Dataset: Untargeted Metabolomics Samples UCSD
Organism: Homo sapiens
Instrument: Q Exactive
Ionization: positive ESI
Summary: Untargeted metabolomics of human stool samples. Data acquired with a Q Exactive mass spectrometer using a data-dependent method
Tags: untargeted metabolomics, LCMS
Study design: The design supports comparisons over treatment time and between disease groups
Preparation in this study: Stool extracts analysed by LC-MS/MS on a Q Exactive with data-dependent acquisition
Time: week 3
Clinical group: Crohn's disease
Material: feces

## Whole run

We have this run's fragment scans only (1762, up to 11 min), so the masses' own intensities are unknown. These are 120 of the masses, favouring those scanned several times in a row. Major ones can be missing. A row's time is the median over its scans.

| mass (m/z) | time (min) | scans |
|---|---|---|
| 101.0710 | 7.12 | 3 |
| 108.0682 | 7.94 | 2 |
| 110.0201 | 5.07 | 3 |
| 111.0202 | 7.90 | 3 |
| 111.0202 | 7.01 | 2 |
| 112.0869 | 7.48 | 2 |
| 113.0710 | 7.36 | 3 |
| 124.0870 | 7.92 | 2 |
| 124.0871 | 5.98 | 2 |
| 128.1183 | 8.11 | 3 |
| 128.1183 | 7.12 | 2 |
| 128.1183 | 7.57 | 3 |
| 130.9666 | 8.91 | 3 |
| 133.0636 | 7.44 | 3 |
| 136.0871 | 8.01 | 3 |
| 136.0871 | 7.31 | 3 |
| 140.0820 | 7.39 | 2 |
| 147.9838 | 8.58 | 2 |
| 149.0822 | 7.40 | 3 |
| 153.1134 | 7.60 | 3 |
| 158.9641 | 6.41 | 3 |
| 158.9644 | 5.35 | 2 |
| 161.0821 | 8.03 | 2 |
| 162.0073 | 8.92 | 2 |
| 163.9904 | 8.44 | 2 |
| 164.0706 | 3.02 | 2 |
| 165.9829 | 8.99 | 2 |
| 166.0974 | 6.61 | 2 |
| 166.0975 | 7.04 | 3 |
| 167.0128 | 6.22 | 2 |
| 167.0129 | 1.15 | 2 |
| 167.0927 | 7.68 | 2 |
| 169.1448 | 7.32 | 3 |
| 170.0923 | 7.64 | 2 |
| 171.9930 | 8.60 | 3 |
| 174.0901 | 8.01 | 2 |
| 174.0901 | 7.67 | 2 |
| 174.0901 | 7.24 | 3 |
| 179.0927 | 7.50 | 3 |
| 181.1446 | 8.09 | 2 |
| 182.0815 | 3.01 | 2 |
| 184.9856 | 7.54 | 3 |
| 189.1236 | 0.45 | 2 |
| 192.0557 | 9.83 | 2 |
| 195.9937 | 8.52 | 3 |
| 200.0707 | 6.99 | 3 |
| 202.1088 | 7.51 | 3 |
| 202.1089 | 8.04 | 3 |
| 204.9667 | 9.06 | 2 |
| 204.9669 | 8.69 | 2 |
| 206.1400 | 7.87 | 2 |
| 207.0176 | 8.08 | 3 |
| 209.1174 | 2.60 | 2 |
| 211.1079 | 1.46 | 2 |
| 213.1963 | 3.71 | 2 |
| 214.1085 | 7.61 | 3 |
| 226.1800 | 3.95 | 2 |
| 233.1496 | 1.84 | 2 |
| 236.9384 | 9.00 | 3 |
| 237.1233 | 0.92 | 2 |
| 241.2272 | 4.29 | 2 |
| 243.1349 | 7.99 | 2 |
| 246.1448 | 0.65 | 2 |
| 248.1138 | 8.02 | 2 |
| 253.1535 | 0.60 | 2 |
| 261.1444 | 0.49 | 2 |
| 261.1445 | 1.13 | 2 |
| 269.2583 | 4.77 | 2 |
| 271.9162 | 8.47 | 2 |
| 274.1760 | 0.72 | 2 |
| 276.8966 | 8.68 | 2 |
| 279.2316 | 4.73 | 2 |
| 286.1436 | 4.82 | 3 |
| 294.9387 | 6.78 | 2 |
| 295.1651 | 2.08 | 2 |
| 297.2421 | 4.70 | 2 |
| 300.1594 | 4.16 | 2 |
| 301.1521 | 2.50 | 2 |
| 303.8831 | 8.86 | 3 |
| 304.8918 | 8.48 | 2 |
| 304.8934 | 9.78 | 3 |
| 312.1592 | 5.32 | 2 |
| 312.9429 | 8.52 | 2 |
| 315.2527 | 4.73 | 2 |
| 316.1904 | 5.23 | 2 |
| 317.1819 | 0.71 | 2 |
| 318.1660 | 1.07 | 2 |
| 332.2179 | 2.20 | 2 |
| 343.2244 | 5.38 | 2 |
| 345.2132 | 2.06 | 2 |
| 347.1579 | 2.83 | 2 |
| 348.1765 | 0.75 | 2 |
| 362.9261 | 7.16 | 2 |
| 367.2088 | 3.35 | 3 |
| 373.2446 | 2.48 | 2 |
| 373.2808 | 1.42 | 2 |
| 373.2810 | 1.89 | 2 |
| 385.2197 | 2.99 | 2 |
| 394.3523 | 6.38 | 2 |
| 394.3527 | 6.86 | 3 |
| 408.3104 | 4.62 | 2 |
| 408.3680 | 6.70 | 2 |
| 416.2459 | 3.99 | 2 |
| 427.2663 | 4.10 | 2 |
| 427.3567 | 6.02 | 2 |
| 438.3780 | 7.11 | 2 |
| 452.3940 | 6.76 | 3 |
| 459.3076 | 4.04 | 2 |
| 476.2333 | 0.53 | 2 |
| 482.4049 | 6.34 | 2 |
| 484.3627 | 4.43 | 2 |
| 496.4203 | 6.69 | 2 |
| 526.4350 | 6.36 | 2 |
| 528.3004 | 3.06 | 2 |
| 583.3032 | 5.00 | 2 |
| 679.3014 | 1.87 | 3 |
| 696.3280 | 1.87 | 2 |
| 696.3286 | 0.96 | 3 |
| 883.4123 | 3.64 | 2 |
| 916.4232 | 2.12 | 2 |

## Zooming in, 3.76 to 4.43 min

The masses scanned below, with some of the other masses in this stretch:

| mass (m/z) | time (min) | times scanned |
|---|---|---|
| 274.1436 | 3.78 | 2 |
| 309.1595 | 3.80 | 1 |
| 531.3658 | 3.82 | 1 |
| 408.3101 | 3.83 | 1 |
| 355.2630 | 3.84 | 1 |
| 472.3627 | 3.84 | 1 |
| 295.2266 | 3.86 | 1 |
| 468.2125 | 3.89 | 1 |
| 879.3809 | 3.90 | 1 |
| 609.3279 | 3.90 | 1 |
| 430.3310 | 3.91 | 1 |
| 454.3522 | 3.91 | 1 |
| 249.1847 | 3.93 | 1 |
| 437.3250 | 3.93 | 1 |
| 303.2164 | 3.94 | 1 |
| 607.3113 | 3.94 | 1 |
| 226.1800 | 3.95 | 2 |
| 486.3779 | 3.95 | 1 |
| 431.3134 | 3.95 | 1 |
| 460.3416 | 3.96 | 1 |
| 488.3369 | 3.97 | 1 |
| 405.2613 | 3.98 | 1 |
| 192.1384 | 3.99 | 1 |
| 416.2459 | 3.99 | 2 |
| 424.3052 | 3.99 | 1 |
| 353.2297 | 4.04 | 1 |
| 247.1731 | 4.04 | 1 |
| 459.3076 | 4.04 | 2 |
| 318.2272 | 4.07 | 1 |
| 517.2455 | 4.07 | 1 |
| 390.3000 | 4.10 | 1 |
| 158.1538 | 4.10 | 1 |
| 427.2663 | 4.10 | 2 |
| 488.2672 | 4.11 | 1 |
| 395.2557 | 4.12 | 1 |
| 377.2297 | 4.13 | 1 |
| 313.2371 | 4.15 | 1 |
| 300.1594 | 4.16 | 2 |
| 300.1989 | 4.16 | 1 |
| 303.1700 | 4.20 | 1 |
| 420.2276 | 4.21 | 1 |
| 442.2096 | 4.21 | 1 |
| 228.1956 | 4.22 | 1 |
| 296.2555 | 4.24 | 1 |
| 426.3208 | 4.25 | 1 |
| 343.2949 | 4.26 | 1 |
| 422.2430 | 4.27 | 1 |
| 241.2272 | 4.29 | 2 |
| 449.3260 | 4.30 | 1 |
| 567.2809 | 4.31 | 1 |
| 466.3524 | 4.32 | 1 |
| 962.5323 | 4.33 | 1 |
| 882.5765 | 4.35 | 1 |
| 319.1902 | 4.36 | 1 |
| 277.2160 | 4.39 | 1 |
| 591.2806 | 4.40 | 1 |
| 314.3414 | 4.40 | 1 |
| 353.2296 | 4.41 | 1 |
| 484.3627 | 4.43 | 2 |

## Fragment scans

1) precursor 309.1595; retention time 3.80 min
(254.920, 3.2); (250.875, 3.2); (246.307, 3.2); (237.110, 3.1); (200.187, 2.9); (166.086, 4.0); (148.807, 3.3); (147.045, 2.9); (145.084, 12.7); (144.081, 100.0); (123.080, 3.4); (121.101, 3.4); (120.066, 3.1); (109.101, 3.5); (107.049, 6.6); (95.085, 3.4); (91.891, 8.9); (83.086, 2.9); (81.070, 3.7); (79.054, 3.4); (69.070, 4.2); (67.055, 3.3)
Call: Best ion formula, uncertain: C19H21N2O2+.
Peaks: m/z 69.070 C5H9+; m/z 107.049 C7H7O+; m/z 144.081 C10H10N+; m/z 166.086 C9H12NO2+

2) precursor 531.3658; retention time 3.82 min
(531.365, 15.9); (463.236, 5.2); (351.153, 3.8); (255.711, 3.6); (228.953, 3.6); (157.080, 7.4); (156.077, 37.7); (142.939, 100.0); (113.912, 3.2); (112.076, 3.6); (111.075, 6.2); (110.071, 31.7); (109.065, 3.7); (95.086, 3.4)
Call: Fragments with one fitting formula: 156.077 C6H10N3O2+, 110.071 C5H8N3+. Often a marker: 110.071 (histidine immonium); isomers are possible.

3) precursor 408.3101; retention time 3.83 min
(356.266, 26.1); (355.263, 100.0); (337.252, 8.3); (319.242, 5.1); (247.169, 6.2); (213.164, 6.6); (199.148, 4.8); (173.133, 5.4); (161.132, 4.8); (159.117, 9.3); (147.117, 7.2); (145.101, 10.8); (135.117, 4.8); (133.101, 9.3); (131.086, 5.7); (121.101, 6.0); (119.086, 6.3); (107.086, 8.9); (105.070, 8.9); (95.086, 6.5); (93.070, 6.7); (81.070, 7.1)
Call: Tentatively 7alpha-hydroxy-3-oxo-5beta-cholan-24-oate, CC(CCC(=O)O)C1CCC2C3C(O)CC4CC(=O)CCC4(C)C3CCC12C or a related isomer (C24H38O4, [M+NH4]+). Likely class: Steroids and steroid derivatives.
Peaks: m/z 81.070 C6H9+; m/z 93.070 C7H9+; m/z 95.086 C7H11+; m/z 105.070 C8H9+; m/z 107.086 C8H11+; m/z 119.086 C9H11+; m/z 121.101 C9H13+; m/z 131.086 C10H11+; m/z 133.101 C10H13+; m/z 135.117 C10H15+; m/z 145.101 C11H13+; m/z 147.117 C11H15+; m/z 159.117 C12H15+; m/z 161.132 C12H17+; m/z 173.133 C13H17+; m/z 199.148 C15H19+; m/z 213.164 C16H21+; m/z 247.169 C16H23O2+; m/z 319.242 C24H31+; m/z 337.252 C24H33O+; m/z 355.263 C24H35O2+ loss of 2 H2O + NH3

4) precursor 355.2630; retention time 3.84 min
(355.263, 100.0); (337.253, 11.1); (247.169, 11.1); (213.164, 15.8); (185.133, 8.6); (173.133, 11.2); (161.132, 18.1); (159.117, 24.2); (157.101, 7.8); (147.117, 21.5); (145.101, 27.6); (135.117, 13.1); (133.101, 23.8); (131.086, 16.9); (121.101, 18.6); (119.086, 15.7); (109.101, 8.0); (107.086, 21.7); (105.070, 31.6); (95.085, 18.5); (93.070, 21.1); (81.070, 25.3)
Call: Appears at about the same time as scan 3, and the two masses fit one molecule, C24H38O4, as [M+NH4]+ there and [M+H-2H2O]+ here. That would make the ion C24H35O2+.
Peaks: m/z 81.070 C6H9+; m/z 93.070 C7H9+; m/z 95.085 C7H11+; m/z 105.070 C8H9+; m/z 107.086 C8H11+; m/z 109.101 C8H13+; m/z 119.086 C9H11+; m/z 121.101 C9H13+; m/z 131.086 C10H11+; m/z 133.101 C10H13+; m/z 135.117 C10H15+; m/z 145.101 C11H13+; m/z 147.117 C11H15+; m/z 157.101 C12H13+; m/z 159.117 C12H15+; m/z 161.132 C12H17+; m/z 173.133 C13H17+; m/z 185.133 C14H17+; m/z 213.164 C16H21+; m/z 247.169 C16H23O2+; m/z 337.253 C24H33O+ loss of H2O; m/z 355.263 C24H35O2+ precursor

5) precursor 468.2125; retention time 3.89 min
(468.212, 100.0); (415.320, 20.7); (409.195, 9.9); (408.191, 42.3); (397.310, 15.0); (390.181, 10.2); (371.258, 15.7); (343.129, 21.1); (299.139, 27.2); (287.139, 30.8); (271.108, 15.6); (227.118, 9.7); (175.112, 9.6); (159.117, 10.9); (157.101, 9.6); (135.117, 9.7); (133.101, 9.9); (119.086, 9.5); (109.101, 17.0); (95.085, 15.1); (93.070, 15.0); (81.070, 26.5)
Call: Ion C25H30N3O6+, likely [M+H]+ of C25H29N3O6; structure open. Likely class: Tetrapyrroles and derivatives.
Peaks: m/z 81.070 C6H9+; m/z 93.070 C7H9+; m/z 95.085 C7H11+; m/z 109.101 C8H13+; m/z 119.086 C9H11+; m/z 133.101 C10H13+; m/z 135.117 C10H15+; m/z 157.101 C12H13+; m/z 159.117 C12H15+; m/z 175.112 C12H15O+; m/z 227.118 C14H15N2O+; m/z 271.108 C15H15N2O3+; m/z 287.139 C16H19N2O3+; m/z 299.139 C17H19N2O3+; m/z 343.129 C18H19N2O5+; m/z 390.181 C23H24N3O3+ loss of C2H6O3; m/z 408.191 C23H26N3O4+ loss of C2H4O2; m/z 468.212 C25H30N3O6+ precursor

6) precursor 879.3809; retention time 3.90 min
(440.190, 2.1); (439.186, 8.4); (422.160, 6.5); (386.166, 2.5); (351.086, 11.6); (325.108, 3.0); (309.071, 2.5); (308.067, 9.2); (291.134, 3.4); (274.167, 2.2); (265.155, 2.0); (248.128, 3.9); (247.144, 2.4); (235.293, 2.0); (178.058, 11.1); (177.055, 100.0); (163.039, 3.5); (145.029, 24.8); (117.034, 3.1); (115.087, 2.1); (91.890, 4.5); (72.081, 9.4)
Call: Best ion formula, uncertain: C48H55N4O12+.
Peaks: m/z 72.081 C4H10N+; m/z 145.029 C9H5O2+; m/z 177.055 C10H9O3+; m/z 308.067 C16H10N3O4+; m/z 351.086 C20H15O6+; m/z 422.160 C24H24NO6+; m/z 439.186 C24H27N2O6+

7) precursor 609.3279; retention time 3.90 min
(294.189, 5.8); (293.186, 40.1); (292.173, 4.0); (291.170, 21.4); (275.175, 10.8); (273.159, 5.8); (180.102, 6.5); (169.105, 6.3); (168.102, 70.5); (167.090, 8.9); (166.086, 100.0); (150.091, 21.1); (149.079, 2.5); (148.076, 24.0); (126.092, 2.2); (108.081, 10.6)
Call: Composition C33H45N4O7+; not identified further. Likely class: Tetrapyrroles and derivatives.
Peaks: m/z 108.081 C7H10N+; m/z 148.076 C9H10NO+; m/z 150.091 C9H12NO+; m/z 166.086 C9H12NO2+; m/z 168.102 C9H14NO2+; m/z 180.102 C10H14NO2+; m/z 273.159 C16H21N2O2+; m/z 275.175 C16H23N2O2+; m/z 291.170 C16H23N2O3+; m/z 293.186 C16H25N2O3+

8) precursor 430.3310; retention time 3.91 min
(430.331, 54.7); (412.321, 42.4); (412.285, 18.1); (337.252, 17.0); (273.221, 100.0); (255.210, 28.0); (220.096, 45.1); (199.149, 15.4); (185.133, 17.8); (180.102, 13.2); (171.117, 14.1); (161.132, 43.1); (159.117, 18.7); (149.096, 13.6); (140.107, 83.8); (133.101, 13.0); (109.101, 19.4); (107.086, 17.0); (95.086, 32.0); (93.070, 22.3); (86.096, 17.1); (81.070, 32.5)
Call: Composition C27H44NO3+; not identified further. Likely class: Steroids and steroid derivatives.
Peaks: m/z 81.070 C6H9+; m/z 86.096 C5H12N+; m/z 93.070 C7H9+; m/z 95.086 C7H11+; m/z 107.086 C8H11+; m/z 109.101 C8H13+; m/z 133.101 C10H13+; m/z 140.107 C8H14NO+; m/z 149.096 C10H13O+; m/z 159.117 C12H15+; m/z 161.132 C12H17+; m/z 171.117 C13H15+; m/z 180.102 C10H14NO2+; m/z 185.133 C14H17+; m/z 199.149 C15H19+; m/z 220.096 C12H14NO3+; m/z 255.210 C19H27+; m/z 273.221 C19H29O+; m/z 337.252 C24H33O+; m/z 412.321 C27H42NO2+ loss of H2O; m/z 430.331 C27H44NO3+ precursor

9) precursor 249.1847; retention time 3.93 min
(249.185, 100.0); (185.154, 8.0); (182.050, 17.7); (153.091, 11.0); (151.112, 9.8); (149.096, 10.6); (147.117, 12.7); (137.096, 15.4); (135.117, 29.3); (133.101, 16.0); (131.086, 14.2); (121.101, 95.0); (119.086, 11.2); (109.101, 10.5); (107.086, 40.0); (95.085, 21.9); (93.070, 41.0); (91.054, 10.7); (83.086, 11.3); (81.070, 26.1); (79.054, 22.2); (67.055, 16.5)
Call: Composition C16H25O2+; not identified further.
Peaks: m/z 67.055 C5H7+; m/z 79.054 C6H7+; m/z 81.070 C6H9+; m/z 83.086 C6H11+; m/z 91.054 C7H7+; m/z 93.070 C7H9+; m/z 95.085 C7H11+; m/z 107.086 C8H11+; m/z 109.101 C8H13+; m/z 119.086 C9H11+; m/z 121.101 C9H13+; m/z 131.086 C10H11+; m/z 133.101 C10H13+; m/z 135.117 C10H15+; m/z 137.096 C9H13O+; m/z 147.117 C11H15+; m/z 149.096 C10H13O+; m/z 151.112 C10H15O+ loss of C6H10O; m/z 153.091 C9H13O2+ loss of C7H12; m/z 185.154 C11H21O2+ loss of C5H4; m/z 249.185 C16H25O2+ precursor

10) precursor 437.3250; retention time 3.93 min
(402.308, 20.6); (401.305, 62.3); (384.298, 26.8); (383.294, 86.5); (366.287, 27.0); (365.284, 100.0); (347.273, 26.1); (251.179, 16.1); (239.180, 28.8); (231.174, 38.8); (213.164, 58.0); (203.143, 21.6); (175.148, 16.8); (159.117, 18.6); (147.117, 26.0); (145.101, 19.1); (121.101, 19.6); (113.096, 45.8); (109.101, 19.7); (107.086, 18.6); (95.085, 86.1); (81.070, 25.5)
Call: Ion C26H45O5+, likely [M+H]+ of C26H44O5; structure open. Likely class: Steroids and steroid derivatives.
Peaks: m/z 81.070 C6H9+; m/z 95.085 C7H11+; m/z 107.086 C8H11+; m/z 109.101 C8H13+; m/z 113.096 C7H13O+; m/z 121.101 C9H13+; m/z 145.101 C11H13+; m/z 147.117 C11H15+; m/z 159.117 C12H15+; m/z 175.148 C13H19+; m/z 203.143 C14H19O+; m/z 213.164 C16H21+; m/z 231.174 C16H23O+; m/z 239.180 C18H23+; m/z 347.273 C26H35+; m/z 365.284 C26H37O+; m/z 383.294 C26H39O2+ loss of 3 H2O; m/z 401.305 C26H41O3+ loss of 2 H2O

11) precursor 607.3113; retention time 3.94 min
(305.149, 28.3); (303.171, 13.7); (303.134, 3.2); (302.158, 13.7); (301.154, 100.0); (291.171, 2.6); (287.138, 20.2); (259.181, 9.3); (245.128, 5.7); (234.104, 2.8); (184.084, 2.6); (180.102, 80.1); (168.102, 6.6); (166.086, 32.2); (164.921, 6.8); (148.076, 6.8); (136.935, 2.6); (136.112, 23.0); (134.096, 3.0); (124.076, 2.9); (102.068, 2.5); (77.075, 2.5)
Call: Composition C33H43N4O7+; not identified further. Likely class: Tetrapyrroles and derivatives.
Peaks: m/z 136.112 C9H14N+; m/z 148.076 C9H10NO+; m/z 166.086 C9H12NO2+; m/z 168.102 C9H14NO2+; m/z 180.102 C10H14NO2+; m/z 245.128 C14H17N2O2+; m/z 259.181 C16H23N2O+; m/z 287.138 C16H19N2O3+; m/z 301.154 C17H21N2O3+; m/z 303.171 C17H23N2O3+; m/z 305.149 C16H21N2O4+

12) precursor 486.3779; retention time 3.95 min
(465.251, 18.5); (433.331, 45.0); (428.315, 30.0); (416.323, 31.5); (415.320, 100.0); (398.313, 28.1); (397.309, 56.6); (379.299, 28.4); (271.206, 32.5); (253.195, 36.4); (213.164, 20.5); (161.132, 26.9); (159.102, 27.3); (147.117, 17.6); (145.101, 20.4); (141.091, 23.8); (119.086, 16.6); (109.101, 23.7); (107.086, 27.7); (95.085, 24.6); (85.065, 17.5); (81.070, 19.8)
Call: Ion C27H52NO6+, likely [M+NH4]+ of C27H48O6; structure open. Likely class: Steroids and steroid derivatives.
Peaks: m/z 81.070 C6H9+; m/z 85.065 C5H9O+; m/z 95.085 C7H11+; m/z 107.086 C8H11+; m/z 109.101 C8H13+; m/z 119.086 C9H11+; m/z 141.091 C8H13O2+; m/z 145.101 C11H13+; m/z 147.117 C11H15+; m/z 159.102 C8H15O3+; m/z 161.132 C12H17+; m/z 213.164 C16H21+; m/z 253.195 C19H25+; m/z 397.309 C27H41O2+; m/z 415.320 C27H43O3+; m/z 433.331 C27H45O4+ loss of 2 H2O + NH3

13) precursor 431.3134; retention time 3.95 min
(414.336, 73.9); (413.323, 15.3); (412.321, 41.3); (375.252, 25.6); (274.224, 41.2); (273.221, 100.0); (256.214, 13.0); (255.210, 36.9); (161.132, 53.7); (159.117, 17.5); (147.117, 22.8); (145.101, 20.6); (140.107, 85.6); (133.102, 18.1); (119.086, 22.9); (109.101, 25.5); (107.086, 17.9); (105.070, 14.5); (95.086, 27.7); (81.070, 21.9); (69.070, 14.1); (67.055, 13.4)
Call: Best ion formula, uncertain: C27H43O4+. This scan alone may not settle the call.
Peaks: m/z 67.055 C5H7+; m/z 69.070 C5H9+; m/z 81.070 C6H9+; m/z 95.086 C7H11+; m/z 105.070 C8H9+; m/z 107.086 C8H11+; m/z 109.101 C8H13+; m/z 119.086 C9H11+; m/z 133.102 C10H13+; m/z 145.101 C11H13+; m/z 147.117 C11H15+; m/z 159.117 C12H15+; m/z 161.132 C12H17+; m/z 255.210 C19H27+; m/z 273.221 C19H29O+; m/z 375.252 C23H35O4+ loss of C4H8

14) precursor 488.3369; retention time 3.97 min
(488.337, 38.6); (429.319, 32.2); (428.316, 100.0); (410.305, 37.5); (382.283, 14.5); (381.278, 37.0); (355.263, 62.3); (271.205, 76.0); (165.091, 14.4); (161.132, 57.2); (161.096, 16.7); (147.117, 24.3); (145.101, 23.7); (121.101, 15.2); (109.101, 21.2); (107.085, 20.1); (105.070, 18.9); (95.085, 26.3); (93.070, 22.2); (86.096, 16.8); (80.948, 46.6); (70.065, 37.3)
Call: Ion C29H46NO5+, likely [M+H]+ of C29H45NO5; structure open.
Candidates for C29H45NO5 [M+H]+, with the chance of each: CC(=O)OC1CCC2(C)C(CCC3C2CCC2(C)C3CC3OC4(OCC(C)CC4=NO)C(C)C32)C1 0.26; CC(=O)OC1CCC2(C)C(CCC3C2CCC2(C)C3CC3OC4(CC(C)CO4)C(=NO)C(C)C32)C1 0.05; something else 0.69
Peaks: m/z 70.065 C4H8N+; m/z 86.096 C5H12N+; m/z 93.070 C7H9+; m/z 95.085 C7H11+; m/z 105.070 C8H9+; m/z 107.085 C8H11+; m/z 109.101 C8H13+; m/z 121.101 C9H13+; m/z 145.101 C11H13+; m/z 147.117 C11H15+; m/z 161.096 C11H13O+; m/z 161.132 C12H17+; m/z 165.091 C10H13O2+; m/z 271.205 C19H27O+; m/z 355.263 C24H35O2+; m/z 381.278 C26H37O2+; m/z 410.305 C27H40NO2+ loss of C2H6O3; m/z 428.316 C27H42NO3+ loss of C2H4O2; m/z 488.337 C29H46NO5+ precursor

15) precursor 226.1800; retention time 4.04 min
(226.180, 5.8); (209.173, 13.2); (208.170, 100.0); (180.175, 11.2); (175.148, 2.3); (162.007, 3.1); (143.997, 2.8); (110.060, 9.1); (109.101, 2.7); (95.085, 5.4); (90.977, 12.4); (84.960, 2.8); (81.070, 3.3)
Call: Ion C13H24NO2+, likely [M+H]+ of C13H23NO2; structure open.
Peaks: m/z 95.085 C7H11+; m/z 110.060 C6H8NO+; m/z 180.175 C12H22N+ loss of CH2O2; m/z 208.170 C13H22NO+ loss of H2O; m/z 226.180 C13H24NO2+ precursor

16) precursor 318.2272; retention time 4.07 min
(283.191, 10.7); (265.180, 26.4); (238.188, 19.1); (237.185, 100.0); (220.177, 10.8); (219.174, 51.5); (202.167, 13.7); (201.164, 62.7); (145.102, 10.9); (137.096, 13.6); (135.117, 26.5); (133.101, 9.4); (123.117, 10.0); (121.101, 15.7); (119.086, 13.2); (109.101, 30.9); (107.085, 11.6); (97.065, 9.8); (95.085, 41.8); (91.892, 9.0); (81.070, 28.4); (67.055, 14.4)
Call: Ion C16H32NO5+, likely [M+NH4]+ of C16H28O5; structure open.
Peaks: m/z 67.055 C5H7+; m/z 81.070 C6H9+; m/z 95.085 C7H11+; m/z 97.065 C6H9O+; m/z 107.085 C8H11+; m/z 109.101 C8H13+; m/z 119.086 C9H11+; m/z 121.101 C9H13+; m/z 123.117 C9H15+; m/z 133.101 C10H13+; m/z 135.117 C10H15+; m/z 137.096 C9H13O+; m/z 145.102 C11H13+; m/z 201.164 C15H21+; m/z 219.174 C15H23O+; m/z 237.185 C15H25O2+; m/z 265.180 C16H25O3+ loss of 2 H2O + NH3; m/z 283.191 C16H27O4+ loss of H2O + NH3

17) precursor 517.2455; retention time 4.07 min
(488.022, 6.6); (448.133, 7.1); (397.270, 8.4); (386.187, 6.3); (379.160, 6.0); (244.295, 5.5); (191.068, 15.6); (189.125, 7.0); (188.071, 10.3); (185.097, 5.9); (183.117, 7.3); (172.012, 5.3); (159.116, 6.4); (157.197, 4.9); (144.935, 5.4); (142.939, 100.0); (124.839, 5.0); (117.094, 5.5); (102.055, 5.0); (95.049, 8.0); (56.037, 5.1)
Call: Fragments with one fitting formula: 159.116 C12H15+, 102.055 C4H8NO2+, 95.049 C6H7O+.

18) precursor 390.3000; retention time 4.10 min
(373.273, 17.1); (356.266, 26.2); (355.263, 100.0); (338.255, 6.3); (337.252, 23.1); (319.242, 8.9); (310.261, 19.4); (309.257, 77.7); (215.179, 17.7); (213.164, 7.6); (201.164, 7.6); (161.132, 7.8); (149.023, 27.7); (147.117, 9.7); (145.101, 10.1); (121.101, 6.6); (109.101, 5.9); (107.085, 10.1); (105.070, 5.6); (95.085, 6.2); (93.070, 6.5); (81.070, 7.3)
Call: Composition C24H40NO3+; not identified further. Likely class: Steroids and steroid derivatives.
Peaks: m/z 81.070 C6H9+; m/z 93.070 C7H9+; m/z 95.085 C7H11+; m/z 105.070 C8H9+; m/z 107.085 C8H11+; m/z 109.101 C8H13+; m/z 121.101 C9H13+; m/z 145.101 C11H13+; m/z 147.117 C11H15+; m/z 149.023 C8H5O3+; m/z 161.132 C12H17+; m/z 201.164 C15H21+; m/z 213.164 C16H21+; m/z 215.179 C16H23+; m/z 309.257 C23H33+; m/z 319.242 C24H31+; m/z 337.252 C24H33O+ loss of 2 H2O + NH3; m/z 355.263 C24H35O2+ loss of H2O + NH3; m/z 373.273 C24H37O3+ loss of NH3

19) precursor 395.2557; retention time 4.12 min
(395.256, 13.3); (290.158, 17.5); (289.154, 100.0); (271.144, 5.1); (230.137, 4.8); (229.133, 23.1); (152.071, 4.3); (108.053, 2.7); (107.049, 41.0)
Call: Composition C24H36NaO3+; not identified further. Another ion of the same compound would help confirm this. Some main peaks are unassigned, so the spectrum may be mixed.

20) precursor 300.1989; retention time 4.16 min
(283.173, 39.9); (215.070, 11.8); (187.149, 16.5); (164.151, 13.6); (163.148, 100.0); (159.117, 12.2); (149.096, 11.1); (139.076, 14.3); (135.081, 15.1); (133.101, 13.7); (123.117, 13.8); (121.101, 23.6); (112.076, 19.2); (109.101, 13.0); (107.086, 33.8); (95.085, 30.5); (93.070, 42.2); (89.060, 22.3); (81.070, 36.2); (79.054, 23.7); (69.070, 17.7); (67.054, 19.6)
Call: Composition C16H30NO2S+; not identified further.
Peaks: m/z 67.054 C5H7+; m/z 69.070 C5H9+; m/z 79.054 C6H7+; m/z 81.070 C6H9+; m/z 93.070 C7H9+; m/z 95.085 C7H11+; m/z 107.086 C8H11+; m/z 109.101 C8H13+; m/z 112.076 C6H10NO+; m/z 121.101 C9H13+; m/z 123.117 C9H15+; m/z 133.101 C10H13+; m/z 135.081 C9H11O+; m/z 139.076 C8H11O2+; m/z 149.096 C10H13O+; m/z 159.117 C12H15+; m/z 163.148 C12H19+; m/z 187.149 C14H19+; m/z 283.173 C16H27O2S+ loss of NH3

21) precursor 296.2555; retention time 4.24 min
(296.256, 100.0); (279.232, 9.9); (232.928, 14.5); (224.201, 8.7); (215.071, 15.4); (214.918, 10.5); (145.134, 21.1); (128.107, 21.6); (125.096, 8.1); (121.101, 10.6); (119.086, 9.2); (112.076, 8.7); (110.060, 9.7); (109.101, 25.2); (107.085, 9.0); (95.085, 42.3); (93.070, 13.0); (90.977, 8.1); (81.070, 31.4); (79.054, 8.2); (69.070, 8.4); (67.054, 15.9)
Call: Fragments with one fitting formula: 95.085 C7H11+, 93.070 C7H9+, 81.070 C6H9+, 79.054 C6H7+, 69.070 C5H9+, 67.054 C5H7+.

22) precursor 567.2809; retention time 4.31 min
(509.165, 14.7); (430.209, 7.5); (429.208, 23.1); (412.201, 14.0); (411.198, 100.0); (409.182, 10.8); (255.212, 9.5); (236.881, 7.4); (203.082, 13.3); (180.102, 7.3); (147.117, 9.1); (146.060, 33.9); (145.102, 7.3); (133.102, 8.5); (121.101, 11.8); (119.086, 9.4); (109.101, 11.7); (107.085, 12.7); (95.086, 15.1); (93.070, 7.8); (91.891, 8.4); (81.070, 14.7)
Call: Fragments with one fitting formula: 147.117 C11H15+, 145.102 C11H13+, 133.102 C10H13+, 121.101 C9H13+, 119.086 C9H11+, 109.101 C8H13+, 107.085 C8H11+, 95.086 C7H11+, 93.070 C7H9+, 81.070 C6H9+.

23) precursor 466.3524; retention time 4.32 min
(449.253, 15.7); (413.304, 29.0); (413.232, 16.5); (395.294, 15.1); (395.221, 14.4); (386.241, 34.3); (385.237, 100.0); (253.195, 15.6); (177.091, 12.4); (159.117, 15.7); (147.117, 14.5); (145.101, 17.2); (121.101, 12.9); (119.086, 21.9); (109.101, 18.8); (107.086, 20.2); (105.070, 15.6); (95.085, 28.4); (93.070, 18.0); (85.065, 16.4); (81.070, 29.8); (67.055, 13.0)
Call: Best ion formula, uncertain: C27H48NO5+.
Peaks: m/z 67.055 C5H7+; m/z 81.070 C6H9+; m/z 85.065 C5H9O+; m/z 93.070 C7H9+; m/z 95.085 C7H11+; m/z 105.070 C8H9+; m/z 107.086 C8H11+; m/z 109.101 C8H13+; m/z 119.086 C9H11+; m/z 121.101 C9H13+; m/z 145.101 C11H13+; m/z 147.117 C11H15+; m/z 159.117 C12H15+; m/z 177.091 C11H13O2+; m/z 253.195 C19H25+; m/z 395.294 C27H39O2+; m/z 413.304 C27H41O3+ loss of 2 H2O + NH3

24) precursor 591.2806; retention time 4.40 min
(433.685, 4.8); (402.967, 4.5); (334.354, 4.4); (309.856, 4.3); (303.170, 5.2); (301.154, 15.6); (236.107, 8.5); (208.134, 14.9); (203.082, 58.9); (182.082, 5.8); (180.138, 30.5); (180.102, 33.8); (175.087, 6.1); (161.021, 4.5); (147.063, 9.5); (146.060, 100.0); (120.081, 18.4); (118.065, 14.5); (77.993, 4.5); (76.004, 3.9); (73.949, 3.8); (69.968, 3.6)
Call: Fragments with one fitting formula: 120.081 C8H10N+, 118.065 C8H8N+. Often a marker: 120.081 (phenylalanine immonium); isomers are possible.

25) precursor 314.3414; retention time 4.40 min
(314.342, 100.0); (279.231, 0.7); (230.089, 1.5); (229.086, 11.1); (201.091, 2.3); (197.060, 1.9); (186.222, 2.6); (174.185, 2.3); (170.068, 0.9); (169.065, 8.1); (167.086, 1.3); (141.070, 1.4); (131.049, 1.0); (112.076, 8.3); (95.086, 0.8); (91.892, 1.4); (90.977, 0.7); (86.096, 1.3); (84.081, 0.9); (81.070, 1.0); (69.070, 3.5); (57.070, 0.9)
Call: Fragments with one fitting formula: 174.185 C10H24NO+, 112.076 C6H10NO+, 95.086 C7H11+, 86.096 C5H12N+, 84.081 C5H10N+, 81.070 C6H9+, 69.070 C5H9+, 57.070 C4H9+.

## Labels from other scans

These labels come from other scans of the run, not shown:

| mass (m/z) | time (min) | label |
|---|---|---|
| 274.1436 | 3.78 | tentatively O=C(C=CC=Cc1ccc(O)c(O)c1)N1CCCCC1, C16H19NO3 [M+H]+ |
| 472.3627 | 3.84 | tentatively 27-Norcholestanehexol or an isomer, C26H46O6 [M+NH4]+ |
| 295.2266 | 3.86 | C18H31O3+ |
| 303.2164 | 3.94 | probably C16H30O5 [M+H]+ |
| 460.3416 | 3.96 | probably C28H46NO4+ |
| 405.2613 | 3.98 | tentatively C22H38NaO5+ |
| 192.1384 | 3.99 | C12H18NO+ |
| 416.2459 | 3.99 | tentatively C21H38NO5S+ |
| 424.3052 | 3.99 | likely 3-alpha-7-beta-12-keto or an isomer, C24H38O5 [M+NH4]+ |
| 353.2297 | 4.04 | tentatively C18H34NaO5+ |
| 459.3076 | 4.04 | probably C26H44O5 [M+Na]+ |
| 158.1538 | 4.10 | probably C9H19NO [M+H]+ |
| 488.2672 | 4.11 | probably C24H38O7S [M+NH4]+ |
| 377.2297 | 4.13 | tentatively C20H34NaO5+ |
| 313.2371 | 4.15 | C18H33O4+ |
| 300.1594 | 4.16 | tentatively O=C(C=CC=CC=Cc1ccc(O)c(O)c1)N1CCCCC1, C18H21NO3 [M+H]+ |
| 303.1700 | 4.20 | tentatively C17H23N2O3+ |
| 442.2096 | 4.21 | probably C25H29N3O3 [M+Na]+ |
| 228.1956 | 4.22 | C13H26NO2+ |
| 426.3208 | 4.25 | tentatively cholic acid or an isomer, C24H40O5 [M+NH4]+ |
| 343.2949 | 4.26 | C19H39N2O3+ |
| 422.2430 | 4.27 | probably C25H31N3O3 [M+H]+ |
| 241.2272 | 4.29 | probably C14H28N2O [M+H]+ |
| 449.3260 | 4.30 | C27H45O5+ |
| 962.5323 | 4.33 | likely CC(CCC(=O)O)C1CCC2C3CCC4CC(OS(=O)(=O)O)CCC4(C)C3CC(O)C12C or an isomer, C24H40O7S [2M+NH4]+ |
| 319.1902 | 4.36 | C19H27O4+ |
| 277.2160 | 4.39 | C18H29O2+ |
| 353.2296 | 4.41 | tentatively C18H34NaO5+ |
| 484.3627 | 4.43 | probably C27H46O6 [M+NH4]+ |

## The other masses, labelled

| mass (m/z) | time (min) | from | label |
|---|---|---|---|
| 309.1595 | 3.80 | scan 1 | tentatively C19H21N2O2+ |
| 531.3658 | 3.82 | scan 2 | unknown |
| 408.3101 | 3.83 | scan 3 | tentatively 7alpha-hydroxy-3-oxo-5beta-cholan-24-oate or an isomer, C24H38O4 [M+NH4]+ |
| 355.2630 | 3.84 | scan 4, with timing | probably [M+H-2H2O]+ of the molecule that gives 408.3101 (tentatively 7alpha-hydroxy-3-oxo-5beta-cholan-24-oate or an isomer) |
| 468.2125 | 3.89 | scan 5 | probably C25H29N3O6 [M+H]+ |
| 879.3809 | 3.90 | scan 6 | tentatively C48H55N4O12+ |
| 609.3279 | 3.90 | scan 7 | C33H45N4O7+ |
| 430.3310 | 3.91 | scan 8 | C27H44NO3+ |
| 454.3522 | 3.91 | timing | probably [M+NH4]+ of the molecule that gives 437.3250 (C26H44O5) |
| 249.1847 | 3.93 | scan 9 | C16H25O2+ |
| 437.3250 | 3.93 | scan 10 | probably C26H44O5 [M+H]+ |
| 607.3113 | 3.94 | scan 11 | C33H43N4O7+ |
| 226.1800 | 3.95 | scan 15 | probably C13H23NO2 [M+H]+ |
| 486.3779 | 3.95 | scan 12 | probably C27H48O6 [M+NH4]+ |
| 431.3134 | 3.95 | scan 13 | tentatively C27H43O4+ |
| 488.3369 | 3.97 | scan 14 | probably C29H45NO5 [M+H]+ |
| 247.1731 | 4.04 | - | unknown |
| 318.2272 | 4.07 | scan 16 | probably C16H28O5 [M+NH4]+ |
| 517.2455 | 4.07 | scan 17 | unknown |
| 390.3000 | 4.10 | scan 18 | C24H40NO3+ |
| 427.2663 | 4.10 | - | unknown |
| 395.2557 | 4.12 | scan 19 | probably C24H36NaO3+ (the spectrum may be mixed) |
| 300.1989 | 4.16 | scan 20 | C16H30NO2S+ |
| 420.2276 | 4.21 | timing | probably [M+H]+ of the molecule that gives 442.2096 (C25H29N3O3) |
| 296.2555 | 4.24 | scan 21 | unknown |
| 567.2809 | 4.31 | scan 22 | unknown |
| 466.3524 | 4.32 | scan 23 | tentatively C27H48NO5+ |
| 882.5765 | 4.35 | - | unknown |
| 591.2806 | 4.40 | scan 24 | unknown |
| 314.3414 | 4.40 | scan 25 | unknown |

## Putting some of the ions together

- At 3.83 min, 2 masses probably come from one molecule, tentatively 7alpha-hydroxy-3-oxo-5beta-cholan-24-oate or an isomer (C24H38O4): 408.3101 [M+NH4]+ and 355.2630 [M+H-2H2O]+.
- At 3.93 min, 2 masses probably come from one molecule, C26H44O5: 437.3250 [M+H]+ and 454.3522 [M+NH4]+.
- At 4.21 min, 2 masses probably come from one molecule, C25H29N3O3: 442.2096 [M+Na]+ and 420.2276 [M+H]+.